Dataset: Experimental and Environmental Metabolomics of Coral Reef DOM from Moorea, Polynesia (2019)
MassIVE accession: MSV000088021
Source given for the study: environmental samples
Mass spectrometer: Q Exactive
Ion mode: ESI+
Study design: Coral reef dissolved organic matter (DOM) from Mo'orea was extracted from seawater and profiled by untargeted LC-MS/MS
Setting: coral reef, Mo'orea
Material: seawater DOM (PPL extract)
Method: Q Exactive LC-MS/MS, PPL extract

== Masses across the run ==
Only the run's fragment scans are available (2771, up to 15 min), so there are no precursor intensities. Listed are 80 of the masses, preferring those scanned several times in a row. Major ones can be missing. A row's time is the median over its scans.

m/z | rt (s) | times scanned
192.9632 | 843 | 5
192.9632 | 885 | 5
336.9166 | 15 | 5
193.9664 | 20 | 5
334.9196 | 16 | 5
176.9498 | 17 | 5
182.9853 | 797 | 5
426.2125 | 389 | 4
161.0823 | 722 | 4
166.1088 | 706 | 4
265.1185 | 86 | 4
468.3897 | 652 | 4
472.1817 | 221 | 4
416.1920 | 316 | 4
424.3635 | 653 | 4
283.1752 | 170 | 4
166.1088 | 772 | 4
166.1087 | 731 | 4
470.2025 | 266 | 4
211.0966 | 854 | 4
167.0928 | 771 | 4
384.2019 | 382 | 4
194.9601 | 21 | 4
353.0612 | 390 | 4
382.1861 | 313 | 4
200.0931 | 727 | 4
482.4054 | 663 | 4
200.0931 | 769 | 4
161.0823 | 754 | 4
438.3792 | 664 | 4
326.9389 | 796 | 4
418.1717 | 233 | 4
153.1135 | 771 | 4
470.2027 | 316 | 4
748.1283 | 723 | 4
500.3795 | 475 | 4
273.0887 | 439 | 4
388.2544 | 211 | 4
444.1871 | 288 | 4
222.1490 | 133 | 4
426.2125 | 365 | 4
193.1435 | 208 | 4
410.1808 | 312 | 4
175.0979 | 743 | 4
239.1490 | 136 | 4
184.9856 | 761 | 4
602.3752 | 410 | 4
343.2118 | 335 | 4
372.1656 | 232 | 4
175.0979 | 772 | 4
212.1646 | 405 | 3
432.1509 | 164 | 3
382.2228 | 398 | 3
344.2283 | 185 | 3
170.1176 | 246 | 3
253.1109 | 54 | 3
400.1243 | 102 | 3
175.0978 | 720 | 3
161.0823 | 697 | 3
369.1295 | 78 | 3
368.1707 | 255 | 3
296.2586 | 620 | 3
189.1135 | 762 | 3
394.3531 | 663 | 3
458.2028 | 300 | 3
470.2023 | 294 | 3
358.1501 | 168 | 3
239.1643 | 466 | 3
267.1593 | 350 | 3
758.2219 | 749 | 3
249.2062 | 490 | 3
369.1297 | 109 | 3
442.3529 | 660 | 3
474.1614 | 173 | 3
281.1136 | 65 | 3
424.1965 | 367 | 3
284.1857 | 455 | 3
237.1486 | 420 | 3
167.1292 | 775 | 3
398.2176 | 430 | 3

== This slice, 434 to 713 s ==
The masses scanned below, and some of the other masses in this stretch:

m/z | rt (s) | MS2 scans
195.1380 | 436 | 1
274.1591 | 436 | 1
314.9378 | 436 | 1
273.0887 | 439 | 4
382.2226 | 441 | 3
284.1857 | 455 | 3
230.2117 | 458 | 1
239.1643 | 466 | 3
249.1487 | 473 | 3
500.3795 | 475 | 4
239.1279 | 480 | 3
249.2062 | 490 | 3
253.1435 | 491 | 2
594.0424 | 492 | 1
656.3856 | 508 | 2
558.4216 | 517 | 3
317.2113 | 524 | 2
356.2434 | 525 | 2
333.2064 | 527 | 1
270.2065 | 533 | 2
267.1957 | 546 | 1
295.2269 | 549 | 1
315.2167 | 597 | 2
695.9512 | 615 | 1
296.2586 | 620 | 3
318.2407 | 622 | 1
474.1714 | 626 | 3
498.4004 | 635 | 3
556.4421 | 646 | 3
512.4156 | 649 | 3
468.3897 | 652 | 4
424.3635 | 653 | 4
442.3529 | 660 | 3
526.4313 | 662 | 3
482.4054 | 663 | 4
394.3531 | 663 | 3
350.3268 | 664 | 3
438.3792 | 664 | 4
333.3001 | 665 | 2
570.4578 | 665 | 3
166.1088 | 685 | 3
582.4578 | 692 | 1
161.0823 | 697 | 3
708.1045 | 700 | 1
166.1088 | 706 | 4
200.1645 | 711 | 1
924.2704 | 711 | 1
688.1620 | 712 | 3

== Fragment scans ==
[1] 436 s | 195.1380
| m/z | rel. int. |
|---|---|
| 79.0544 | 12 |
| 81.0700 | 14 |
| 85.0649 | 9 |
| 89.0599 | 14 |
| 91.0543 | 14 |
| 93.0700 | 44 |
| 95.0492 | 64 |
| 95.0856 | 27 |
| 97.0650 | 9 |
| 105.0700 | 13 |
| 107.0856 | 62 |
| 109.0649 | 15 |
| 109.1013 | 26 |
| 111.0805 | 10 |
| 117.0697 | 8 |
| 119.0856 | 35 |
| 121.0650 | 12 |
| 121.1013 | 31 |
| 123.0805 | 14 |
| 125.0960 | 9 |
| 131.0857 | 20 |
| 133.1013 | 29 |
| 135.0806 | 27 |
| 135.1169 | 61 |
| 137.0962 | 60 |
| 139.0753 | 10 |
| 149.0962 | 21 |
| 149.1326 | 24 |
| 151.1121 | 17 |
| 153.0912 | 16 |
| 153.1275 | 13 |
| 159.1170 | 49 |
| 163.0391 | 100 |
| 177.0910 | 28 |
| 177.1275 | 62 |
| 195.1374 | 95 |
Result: Ion formula C12H19O2+; adduct and structure open.
Peaks:
m/z 79.0544 C6H7+
m/z 81.0700 C6H9+
m/z 85.0649 C5H9O+
m/z 91.0543 C7H7+
m/z 93.0700 C7H9+
m/z 95.0492 C6H7O+
m/z 95.0856 C7H11+
m/z 97.0650 C6H9O+ (loss of C6H10O)
m/z 105.0700 C8H9+ (loss of C4H10O2)
m/z 107.0856 C8H11+ (loss of C4H8O2)
m/z 109.0649 C7H9O+ (loss of C5H10O)
m/z 109.1013 C8H13+ (loss of C4H6O2)
m/z 111.0805 C7H11O+ (loss of C5H8O)
m/z 117.0697 C9H9+
m/z 119.0856 C9H11+ (loss of C3H8O2)
m/z 121.0650 C8H9O+ (loss of C4H10O)
m/z 121.1013 C9H13+ (loss of C3H6O2)
m/z 123.0805 C8H11O+ (loss of C4H8O)
m/z 125.0960 C8H13O+ (loss of C4H6O)
m/z 131.0857 C10H11+
m/z 133.1013 C10H13+ (loss of C2H6O2)
m/z 135.0806 C9H11O+ (loss of C3H8O)
m/z 135.1169 C10H15+ (loss of C2H4O2)
m/z 137.0962 C9H13O+ (loss of C3H6O)
m/z 139.0753 C8H11O2+ (loss of C4H8)
m/z 149.0962 C10H13O+ (loss of C2H6O)
m/z 149.1326 C11H17+ (loss of CH2O2)
m/z 151.1121 C10H15O+ (loss of C2H4O)
m/z 153.0912 C9H13O2+ (loss of C3H6)
m/z 153.1275 C10H17O+ (loss of C2H2O)
m/z 159.1170 C12H15+ (loss of 2 H2O)
m/z 177.1275 C12H17O+ (loss of H2O)
m/z 195.1374 C12H19O2+ precursor

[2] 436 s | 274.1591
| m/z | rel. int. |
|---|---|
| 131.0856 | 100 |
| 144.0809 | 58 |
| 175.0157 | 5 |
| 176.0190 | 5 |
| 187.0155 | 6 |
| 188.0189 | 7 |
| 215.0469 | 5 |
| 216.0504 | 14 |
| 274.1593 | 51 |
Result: Likely formula C20H19N ([M+H]+, ion C20H20N+).
Peaks:
m/z 131.0856 C10H11+
m/z 144.0809 C10H10N+
m/z 274.1593 C20H20N+ precursor

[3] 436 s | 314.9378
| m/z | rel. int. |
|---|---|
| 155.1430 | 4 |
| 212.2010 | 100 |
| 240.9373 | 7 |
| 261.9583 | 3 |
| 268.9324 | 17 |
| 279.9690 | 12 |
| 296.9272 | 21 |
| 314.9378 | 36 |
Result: Best ion formula, uncertain: C13H6Cl3O3+. A better scan would help confirm this. Much of the strong signal is not assigned to this ion.

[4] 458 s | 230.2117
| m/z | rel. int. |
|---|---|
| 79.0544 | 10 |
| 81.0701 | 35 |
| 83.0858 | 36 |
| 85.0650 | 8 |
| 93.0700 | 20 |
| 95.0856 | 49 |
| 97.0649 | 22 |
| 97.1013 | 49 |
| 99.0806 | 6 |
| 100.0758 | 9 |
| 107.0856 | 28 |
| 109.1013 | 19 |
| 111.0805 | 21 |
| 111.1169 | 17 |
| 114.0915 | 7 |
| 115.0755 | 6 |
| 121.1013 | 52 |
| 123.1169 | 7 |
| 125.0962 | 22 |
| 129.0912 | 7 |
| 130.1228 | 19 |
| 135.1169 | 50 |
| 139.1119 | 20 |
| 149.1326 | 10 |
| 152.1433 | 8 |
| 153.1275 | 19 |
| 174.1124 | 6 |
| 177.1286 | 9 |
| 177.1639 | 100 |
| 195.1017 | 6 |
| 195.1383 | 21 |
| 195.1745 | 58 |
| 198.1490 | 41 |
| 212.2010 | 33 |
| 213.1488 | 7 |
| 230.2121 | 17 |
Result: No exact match. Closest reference: delta-Tridecalactone, CCCCCCCCC1CCCC(=O)O1 ([M+H]+ 213.1849), shifted by +17.0265 (+H3N). Ion formula C13H28NO2+. The formula is firmer than the structure.
Peaks:
m/z 81.0701 C6H9+
m/z 83.0858 C6H11+
m/z 93.0700 C7H9+
m/z 95.0856 C7H11+
m/z 97.1013 C7H13+
m/z 99.0806 C6H11O+
m/z 107.0856 C8H11+
m/z 109.1013 C8H13+
m/z 111.1169 C8H15+
m/z 115.0755 C6H11O2+
m/z 121.1013 C9H13+
m/z 123.1169 C9H15+
m/z 125.0962 C8H13O+
m/z 129.0912 C7H13O2+
m/z 130.1228 C7H16NO+
m/z 135.1169 C10H15+
m/z 149.1326 C11H17+
m/z 152.1433 C10H18N+
m/z 153.1275 C10H17O+
m/z 177.1639 C13H21+ (loss of 2 H2O + NH3)
m/z 195.1745 C13H23O+ (loss of H2O + NH3)
m/z 212.2010 C13H26NO+ (loss of H2O)
m/z 230.2121 C13H28NO2+ precursor

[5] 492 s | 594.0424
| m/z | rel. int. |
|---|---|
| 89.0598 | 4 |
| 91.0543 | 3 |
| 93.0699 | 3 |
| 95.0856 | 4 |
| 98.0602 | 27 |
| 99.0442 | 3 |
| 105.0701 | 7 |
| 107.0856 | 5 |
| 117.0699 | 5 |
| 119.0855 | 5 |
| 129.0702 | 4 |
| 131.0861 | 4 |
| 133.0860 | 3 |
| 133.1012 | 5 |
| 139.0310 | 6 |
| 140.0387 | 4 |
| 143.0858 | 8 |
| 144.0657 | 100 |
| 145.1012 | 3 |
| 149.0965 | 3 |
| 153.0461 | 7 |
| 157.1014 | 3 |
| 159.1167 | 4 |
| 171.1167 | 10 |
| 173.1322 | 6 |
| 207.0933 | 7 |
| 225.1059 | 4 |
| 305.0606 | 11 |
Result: By mass alone: 173.1322 C13H17+, 171.1167 C13H15+, 144.0657 C6H10NO3+, 143.0858 C11H11+, 117.0699 C9H9+, 105.0701 C8H9+, 98.0602 C5H8NO+.

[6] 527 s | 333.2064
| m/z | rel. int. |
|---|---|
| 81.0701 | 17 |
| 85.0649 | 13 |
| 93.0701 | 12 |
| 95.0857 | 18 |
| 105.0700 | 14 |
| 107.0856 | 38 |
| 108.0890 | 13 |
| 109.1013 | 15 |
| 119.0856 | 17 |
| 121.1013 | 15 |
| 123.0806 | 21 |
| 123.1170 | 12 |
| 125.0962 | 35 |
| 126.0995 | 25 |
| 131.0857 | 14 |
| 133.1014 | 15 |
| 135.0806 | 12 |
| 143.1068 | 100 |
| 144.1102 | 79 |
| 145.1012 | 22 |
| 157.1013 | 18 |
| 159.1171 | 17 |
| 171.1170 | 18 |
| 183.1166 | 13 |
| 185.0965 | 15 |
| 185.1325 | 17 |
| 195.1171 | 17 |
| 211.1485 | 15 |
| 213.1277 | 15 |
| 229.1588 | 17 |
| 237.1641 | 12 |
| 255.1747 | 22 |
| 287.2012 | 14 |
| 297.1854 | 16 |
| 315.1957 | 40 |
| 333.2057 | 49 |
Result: Ion formula C20H29O4+; adduct and structure open.
Peaks:
m/z 81.0701 C6H9+
m/z 85.0649 C5H9O+
m/z 93.0701 C7H9+
m/z 95.0857 C7H11+
m/z 105.0700 C8H9+
m/z 107.0856 C8H11+
m/z 109.1013 C8H13+
m/z 119.0856 C9H11+
m/z 121.1013 C9H13+
m/z 123.0806 C8H11O+
m/z 123.1170 C9H15+
m/z 125.0962 C8H13O+
m/z 131.0857 C10H11+
m/z 133.1014 C10H13+
m/z 135.0806 C9H11O+
m/z 143.1068 C8H15O2+
m/z 145.1012 C11H13+
m/z 157.1013 C12H13+
m/z 159.1171 C12H15+
m/z 171.1170 C13H15+
m/z 183.1166 C14H15+
m/z 185.0965 C13H13O+
m/z 185.1325 C14H17+
m/z 211.1485 C16H19+
m/z 213.1277 C15H17O+
m/z 229.1588 C16H21O+
m/z 237.1641 C18H21+
m/z 255.1747 C18H23O+ (loss of C2H6O3)
m/z 287.2012 C19H27O2+ (loss of CH2O2)
m/z 297.1854 C20H25O2+ (loss of 2 H2O)
m/z 315.1957 C20H27O3+ (loss of H2O)
m/z 333.2057 C20H29O4+ precursor

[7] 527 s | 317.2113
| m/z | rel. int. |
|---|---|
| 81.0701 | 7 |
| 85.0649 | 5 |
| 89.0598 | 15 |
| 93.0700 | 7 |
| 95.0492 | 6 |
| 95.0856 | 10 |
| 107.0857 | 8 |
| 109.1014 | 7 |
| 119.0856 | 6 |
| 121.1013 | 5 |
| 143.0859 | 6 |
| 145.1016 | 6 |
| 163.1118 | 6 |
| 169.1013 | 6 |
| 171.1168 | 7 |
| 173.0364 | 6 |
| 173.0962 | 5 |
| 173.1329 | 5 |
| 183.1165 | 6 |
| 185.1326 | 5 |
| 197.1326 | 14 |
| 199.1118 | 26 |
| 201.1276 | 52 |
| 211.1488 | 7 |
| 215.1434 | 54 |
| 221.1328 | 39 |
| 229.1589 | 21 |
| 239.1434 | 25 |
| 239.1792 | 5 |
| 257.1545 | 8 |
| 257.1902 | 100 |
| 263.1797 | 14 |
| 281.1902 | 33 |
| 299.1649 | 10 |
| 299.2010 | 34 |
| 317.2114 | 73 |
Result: Ion formula C20H29O3+; adduct and structure open.
Peaks:
m/z 81.0701 C6H9+
m/z 85.0649 C5H9O+
m/z 93.0700 C7H9+
m/z 95.0492 C6H7O+
m/z 95.0856 C7H11+
m/z 107.0857 C8H11+
m/z 109.1014 C8H13+
m/z 119.0856 C9H11+
m/z 121.1013 C9H13+
m/z 143.0859 C11H11+
m/z 145.1016 C11H13+
m/z 163.1118 C11H15O+
m/z 169.1013 C13H13+
m/z 171.1168 C13H15+
m/z 173.0962 C12H13O+
m/z 173.1329 C13H17+
m/z 183.1165 C14H15+
m/z 185.1326 C14H17+
m/z 197.1326 C15H17+
m/z 199.1118 C14H15O+
m/z 201.1276 C14H17O+
m/z 211.1488 C16H19+
m/z 215.1434 C15H19O+
m/z 221.1328 C17H17+
m/z 229.1589 C16H21O+ (loss of C4H8O2)
m/z 239.1434 C17H19O+
m/z 239.1792 C18H23+ (loss of C2H6O3)
m/z 257.1545 C17H21O2+ (loss of C3H8O)
m/z 257.1902 C18H25O+ (loss of C2H4O2)
m/z 263.1797 C20H23+ (loss of 3 H2O)
m/z 281.1902 C20H25O+ (loss of 2 H2O)
m/z 299.2010 C20H27O2+ (loss of H2O)
m/z 317.2114 C20H29O3+ precursor

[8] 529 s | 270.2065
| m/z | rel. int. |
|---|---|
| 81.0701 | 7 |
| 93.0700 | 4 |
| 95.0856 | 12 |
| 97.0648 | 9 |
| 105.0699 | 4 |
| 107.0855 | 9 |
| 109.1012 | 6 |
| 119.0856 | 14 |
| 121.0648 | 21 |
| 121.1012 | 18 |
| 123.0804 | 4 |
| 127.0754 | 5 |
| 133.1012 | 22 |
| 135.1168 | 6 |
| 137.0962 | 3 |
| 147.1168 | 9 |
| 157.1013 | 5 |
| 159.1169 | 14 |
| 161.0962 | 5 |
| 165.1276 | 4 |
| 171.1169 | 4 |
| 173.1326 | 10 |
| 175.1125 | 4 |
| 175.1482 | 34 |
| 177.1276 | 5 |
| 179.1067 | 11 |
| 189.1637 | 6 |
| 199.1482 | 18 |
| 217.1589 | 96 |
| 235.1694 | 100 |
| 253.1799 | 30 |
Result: Likely formula C15H24O3 ([M+NH4]+, ion C15H28NO3+).
Peaks:
m/z 81.0701 C6H9+
m/z 93.0700 C7H9+
m/z 95.0856 C7H11+
m/z 97.0648 C6H9O+
m/z 105.0699 C8H9+
m/z 107.0855 C8H11+
m/z 109.1012 C8H13+
m/z 119.0856 C9H11+
m/z 121.0648 C8H9O+
m/z 121.1012 C9H13+
m/z 123.0804 C8H11O+
m/z 127.0754 C7H11O2+
m/z 133.1012 C10H13+
m/z 135.1168 C10H15+
m/z 147.1168 C11H15+
m/z 157.1013 C12H13+
m/z 159.1169 C12H15+
m/z 173.1326 C13H17+
m/z 175.1125 C12H15O+
m/z 175.1482 C13H19+
m/z 177.1276 C12H17O+
m/z 189.1637 C14H21+
m/z 199.1482 C15H19+
m/z 217.1589 C15H21O+ (loss of 2 H2O + NH3)
m/z 235.1694 C15H23O2+ (loss of H2O + NH3)
m/z 253.1799 C15H25O3+ (loss of NH3)

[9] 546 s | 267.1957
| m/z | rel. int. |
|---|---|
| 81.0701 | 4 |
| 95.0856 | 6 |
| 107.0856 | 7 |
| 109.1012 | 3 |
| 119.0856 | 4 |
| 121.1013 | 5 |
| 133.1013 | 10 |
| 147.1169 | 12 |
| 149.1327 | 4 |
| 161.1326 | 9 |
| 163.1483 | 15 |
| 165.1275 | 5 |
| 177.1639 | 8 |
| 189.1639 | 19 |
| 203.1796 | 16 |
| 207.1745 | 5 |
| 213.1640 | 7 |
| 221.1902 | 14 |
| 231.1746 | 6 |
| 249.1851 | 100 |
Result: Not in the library, but it fragments like FA 18:2;O offset by -30.0470 = -C2H6. Likely C16H26O3, observed as [M+H]+. The formula is firmer than the structure.
Peaks:
m/z 81.0701 C6H9+
m/z 95.0856 C7H11+
m/z 107.0856 C8H11+
m/z 109.1012 C8H13+
m/z 119.0856 C9H11+
m/z 121.1013 C9H13+
m/z 133.1013 C10H13+
m/z 147.1169 C11H15+
m/z 149.1327 C11H17+
m/z 161.1326 C12H17+
m/z 163.1483 C12H19+
m/z 165.1275 C11H17O+
m/z 177.1639 C13H21+ (loss of C3H6O3)
m/z 203.1796 C15H23+ (loss of CH2O2 + H2O)
m/z 213.1640 C16H21+ (loss of 3 H2O)
m/z 221.1902 C15H25O+ (loss of CH2O2)
m/z 231.1746 C16H23O+ (loss of 2 H2O)
m/z 249.1851 C16H25O2+ (loss of H2O)

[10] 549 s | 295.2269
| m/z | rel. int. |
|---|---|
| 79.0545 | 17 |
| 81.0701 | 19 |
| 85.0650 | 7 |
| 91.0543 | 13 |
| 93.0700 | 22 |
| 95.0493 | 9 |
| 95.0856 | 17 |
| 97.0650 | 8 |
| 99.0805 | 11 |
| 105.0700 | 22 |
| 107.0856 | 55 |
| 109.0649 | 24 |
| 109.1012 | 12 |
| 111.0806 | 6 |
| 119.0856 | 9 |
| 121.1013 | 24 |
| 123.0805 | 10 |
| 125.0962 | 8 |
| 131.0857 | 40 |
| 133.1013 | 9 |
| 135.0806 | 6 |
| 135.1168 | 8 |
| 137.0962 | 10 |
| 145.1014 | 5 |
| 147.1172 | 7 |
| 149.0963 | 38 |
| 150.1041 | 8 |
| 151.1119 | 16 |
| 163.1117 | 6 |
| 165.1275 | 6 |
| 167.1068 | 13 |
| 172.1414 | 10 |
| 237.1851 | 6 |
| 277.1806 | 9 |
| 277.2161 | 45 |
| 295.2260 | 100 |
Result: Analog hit: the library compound | CC1=C(CCC(C)CC(=O)O)C2(C)CCCC(C)(C)C2C(=O)C1 | [M+H]+ | delta -26.0157 | -C2H2. Ion C18H31O3+, neutral C18H30O3. Reads as C2H2 fewer. The formula is firmer than the structure.
Peaks:
m/z 79.0545 C6H7+
m/z 81.0701 C6H9+
m/z 91.0543 C7H7+
m/z 93.0700 C7H9+
m/z 95.0493 C6H7O+
m/z 95.0856 C7H11+
m/z 97.0650 C6H9O+
m/z 105.0700 C8H9+
m/z 107.0856 C8H11+
m/z 109.0649 C7H9O+
m/z 109.1012 C8H13+
m/z 111.0806 C7H11O+
m/z 119.0856 C9H11+
m/z 121.1013 C9H13+
m/z 123.0805 C8H11O+
m/z 125.0962 C8H13O+
m/z 131.0857 C10H11+
m/z 133.1013 C10H13+
m/z 135.0806 C9H11O+
m/z 135.1168 C10H15+
m/z 137.0962 C9H13O+
m/z 145.1014 C11H13+
m/z 147.1172 C11H15+
m/z 149.0963 C10H13O+
m/z 151.1119 C10H15O+
m/z 163.1117 C11H15O+
m/z 165.1275 C11H17O+
m/z 167.1068 C10H15O2+
m/z 277.2161 C18H29O2+ (loss of H2O)
m/z 295.2260 C18H31O3+ precursor

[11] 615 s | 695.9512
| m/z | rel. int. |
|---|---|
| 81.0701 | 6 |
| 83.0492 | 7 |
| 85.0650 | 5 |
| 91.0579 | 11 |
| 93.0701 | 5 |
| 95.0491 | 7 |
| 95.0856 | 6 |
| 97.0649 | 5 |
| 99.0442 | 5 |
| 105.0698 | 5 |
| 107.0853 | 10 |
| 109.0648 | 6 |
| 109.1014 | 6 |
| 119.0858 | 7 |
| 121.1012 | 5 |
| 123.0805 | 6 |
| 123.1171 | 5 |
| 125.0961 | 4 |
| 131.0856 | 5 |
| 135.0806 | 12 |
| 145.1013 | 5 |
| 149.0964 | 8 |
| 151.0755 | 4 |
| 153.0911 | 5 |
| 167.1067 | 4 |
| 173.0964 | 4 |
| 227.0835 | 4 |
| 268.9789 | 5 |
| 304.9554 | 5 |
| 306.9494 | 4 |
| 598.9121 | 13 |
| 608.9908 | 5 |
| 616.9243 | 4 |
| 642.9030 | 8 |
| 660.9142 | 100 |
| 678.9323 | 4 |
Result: Neutral losses: H2O + NH3 to 660.9142. By mass alone: 149.0964 C10H13O+, 145.1013 C11H13+, 135.0806 C9H11O+, 123.0805 C8H11O+, 119.0858 C9H11+, 109.1014 C8H13+, 109.0648 C7H9O+, 107.0853 C8H11+, 105.0698 C8H9+, 97.0649 C6H9O+, 95.0856 C7H11+, 95.0491 C6H7O+, 93.0701 C7H9+, 83.0492 C5H7O+, 81.0701 C6H9+.

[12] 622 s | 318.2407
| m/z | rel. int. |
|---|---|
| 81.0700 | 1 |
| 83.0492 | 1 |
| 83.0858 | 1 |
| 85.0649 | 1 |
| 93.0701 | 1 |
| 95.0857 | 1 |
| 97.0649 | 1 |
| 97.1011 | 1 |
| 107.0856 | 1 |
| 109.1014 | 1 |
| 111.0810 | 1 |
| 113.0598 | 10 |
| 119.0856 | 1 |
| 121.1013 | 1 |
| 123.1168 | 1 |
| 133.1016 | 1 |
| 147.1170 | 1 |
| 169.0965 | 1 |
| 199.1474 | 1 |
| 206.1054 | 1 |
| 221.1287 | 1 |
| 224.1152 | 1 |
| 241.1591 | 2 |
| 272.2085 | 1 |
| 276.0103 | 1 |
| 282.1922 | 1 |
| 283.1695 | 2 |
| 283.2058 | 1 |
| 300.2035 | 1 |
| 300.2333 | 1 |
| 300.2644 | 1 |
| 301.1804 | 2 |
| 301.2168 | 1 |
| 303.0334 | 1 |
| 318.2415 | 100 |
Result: Ion formula C18H33NNaO2+; adduct and structure open. This ion alone may not settle the call.
Peaks:
m/z 81.0700 C6H9+
m/z 83.0492 C5H7O+
m/z 83.0858 C6H11+
m/z 85.0649 C5H9O+
m/z 93.0701 C7H9+
m/z 95.0857 C7H11+
m/z 97.0649 C6H9O+
m/z 97.1011 C7H13+
m/z 107.0856 C8H11+
m/z 109.1014 C8H13+
m/z 111.0810 C7H11O+
m/z 113.0598 C6H9O2+
m/z 119.0856 C9H11+
m/z 121.1013 C9H13+
m/z 123.1168 C9H15+
m/z 133.1016 C10H13+
m/z 147.1170 C11H15+
m/z 199.1474 C15H19+
m/z 318.2415 C18H33NNaO2+ precursor

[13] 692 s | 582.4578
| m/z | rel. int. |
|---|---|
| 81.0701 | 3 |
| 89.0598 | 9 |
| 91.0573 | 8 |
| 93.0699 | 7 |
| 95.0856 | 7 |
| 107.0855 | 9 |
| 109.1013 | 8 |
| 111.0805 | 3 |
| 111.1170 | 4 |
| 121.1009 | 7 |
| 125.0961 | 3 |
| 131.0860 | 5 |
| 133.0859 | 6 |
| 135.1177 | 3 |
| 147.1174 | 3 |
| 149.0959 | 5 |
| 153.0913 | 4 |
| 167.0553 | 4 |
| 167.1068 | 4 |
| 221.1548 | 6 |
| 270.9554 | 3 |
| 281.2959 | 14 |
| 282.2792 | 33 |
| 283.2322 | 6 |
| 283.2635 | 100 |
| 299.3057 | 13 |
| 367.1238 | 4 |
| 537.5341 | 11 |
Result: Ion formula C30H64NO9+; adduct and structure open.
Peaks:
m/z 89.0598 C4H9O2+
m/z 93.0699 C7H9+
m/z 95.0856 C7H11+
m/z 107.0855 C8H11+
m/z 109.1013 C8H13+
m/z 111.1170 C8H15+
m/z 121.1009 C9H13+
m/z 131.0860 C10H11+
m/z 133.0859 C6H13O3+
m/z 149.0959 C10H13O+
m/z 167.0553 C5H11O6+
m/z 167.1068 C10H15O2+
m/z 221.1548 C14H21O2+
m/z 282.2792 C18H36NO+
m/z 283.2635 C18H35O2+

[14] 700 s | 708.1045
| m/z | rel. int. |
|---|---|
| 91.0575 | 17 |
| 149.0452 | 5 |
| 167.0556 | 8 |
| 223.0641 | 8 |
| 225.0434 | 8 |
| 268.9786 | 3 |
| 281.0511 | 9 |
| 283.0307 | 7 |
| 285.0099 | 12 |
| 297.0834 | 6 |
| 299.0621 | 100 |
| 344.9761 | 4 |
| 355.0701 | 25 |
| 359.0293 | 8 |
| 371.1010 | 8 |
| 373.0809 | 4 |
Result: Likely siloxane background ion.

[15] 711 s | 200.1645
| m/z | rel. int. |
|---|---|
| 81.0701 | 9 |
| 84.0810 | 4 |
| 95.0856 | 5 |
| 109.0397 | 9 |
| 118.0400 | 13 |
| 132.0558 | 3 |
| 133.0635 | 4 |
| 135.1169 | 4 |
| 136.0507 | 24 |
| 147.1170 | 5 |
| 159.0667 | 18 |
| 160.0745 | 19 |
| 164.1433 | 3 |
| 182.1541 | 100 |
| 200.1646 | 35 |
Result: Likely formula C11H21NO2 ([M+H]+, ion C11H22NO2+).
Peaks:
m/z 81.0701 C6H9+
m/z 84.0810 C5H10N+
m/z 95.0856 C7H11+
m/z 135.1169 C10H15+
m/z 147.1170 C11H15+ (loss of 2 H2O + NH3)
m/z 182.1541 C11H20NO+ (loss of H2O)
m/z 200.1646 C11H22NO2+ precursor

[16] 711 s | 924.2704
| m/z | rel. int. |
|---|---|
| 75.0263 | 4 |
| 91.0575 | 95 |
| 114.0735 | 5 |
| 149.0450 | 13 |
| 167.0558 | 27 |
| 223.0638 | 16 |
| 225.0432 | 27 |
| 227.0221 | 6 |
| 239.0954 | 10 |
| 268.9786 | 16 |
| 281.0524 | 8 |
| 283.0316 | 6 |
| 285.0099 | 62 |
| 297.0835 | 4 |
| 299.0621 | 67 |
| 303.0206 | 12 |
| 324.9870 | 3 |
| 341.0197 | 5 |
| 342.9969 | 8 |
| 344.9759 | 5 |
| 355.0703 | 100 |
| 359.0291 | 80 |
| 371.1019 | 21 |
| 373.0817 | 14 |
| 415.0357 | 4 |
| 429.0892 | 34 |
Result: Likely siloxane background ion.

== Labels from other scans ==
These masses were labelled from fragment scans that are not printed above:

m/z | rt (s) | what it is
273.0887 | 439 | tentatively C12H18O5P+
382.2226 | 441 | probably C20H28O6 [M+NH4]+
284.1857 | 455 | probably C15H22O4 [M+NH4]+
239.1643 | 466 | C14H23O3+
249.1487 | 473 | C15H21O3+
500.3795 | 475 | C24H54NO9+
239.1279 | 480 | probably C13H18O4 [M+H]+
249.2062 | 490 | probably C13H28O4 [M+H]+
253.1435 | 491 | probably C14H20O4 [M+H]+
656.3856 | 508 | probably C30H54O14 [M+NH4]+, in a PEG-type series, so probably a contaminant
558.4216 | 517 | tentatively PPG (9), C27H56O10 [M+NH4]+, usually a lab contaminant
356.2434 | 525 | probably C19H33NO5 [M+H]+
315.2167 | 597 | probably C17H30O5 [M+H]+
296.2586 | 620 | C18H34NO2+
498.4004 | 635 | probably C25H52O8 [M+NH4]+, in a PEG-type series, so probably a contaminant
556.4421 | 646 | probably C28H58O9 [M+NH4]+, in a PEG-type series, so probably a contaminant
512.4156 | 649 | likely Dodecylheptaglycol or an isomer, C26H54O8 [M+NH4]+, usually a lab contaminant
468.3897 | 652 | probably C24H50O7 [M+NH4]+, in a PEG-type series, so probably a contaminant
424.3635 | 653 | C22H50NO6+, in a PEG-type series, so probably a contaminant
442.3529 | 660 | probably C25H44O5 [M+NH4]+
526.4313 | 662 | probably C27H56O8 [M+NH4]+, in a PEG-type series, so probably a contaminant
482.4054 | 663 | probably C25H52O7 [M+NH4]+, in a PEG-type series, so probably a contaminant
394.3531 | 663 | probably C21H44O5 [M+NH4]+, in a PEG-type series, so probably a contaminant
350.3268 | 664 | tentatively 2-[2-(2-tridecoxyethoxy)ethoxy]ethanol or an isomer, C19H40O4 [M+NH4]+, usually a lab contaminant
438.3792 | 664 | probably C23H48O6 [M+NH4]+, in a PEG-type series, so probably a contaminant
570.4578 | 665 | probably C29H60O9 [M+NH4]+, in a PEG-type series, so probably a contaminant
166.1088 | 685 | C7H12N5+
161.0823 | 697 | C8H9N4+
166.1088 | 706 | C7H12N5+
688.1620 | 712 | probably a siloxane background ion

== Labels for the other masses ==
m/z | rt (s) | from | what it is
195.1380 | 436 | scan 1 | C12H19O2+
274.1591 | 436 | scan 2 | probably C20H19N [M+H]+
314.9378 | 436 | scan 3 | tentatively C13H6Cl3O3+ (the spectrum may be mixed)
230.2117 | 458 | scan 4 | C13H28NO2+
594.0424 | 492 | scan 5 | unlabelled
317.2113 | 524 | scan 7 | C20H29O3+
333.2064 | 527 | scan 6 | C20H29O4+
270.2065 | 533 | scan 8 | probably C15H24O3 [M+NH4]+
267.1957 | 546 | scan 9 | probably C16H26O3 [M+H]+
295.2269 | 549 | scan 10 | probably C18H30O3 [M+H]+
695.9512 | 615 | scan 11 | unlabelled
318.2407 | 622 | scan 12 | probably C18H33NNaO2+
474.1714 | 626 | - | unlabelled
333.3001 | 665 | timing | probably [M+H]+ of the molecule that gives 350.3268 (tentatively 2-[2-(2-tridecoxyethoxy)ethoxy]ethanol or an isomer), usually a lab contaminant
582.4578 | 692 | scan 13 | C30H64NO9+
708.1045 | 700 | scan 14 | probably a siloxane background ion
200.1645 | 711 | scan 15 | probably C11H21NO2 [M+H]+
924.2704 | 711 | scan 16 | probably a siloxane background ion

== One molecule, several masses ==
- At 664 s, 2 masses probably come from one molecule, tentatively 2-[2-(2-tridecoxyethoxy)ethoxy]ethanol or an isomer (C19H40O4), usually a lab contaminant: 350.3268 [M+NH4]+ and 333.3001 [M+H]+.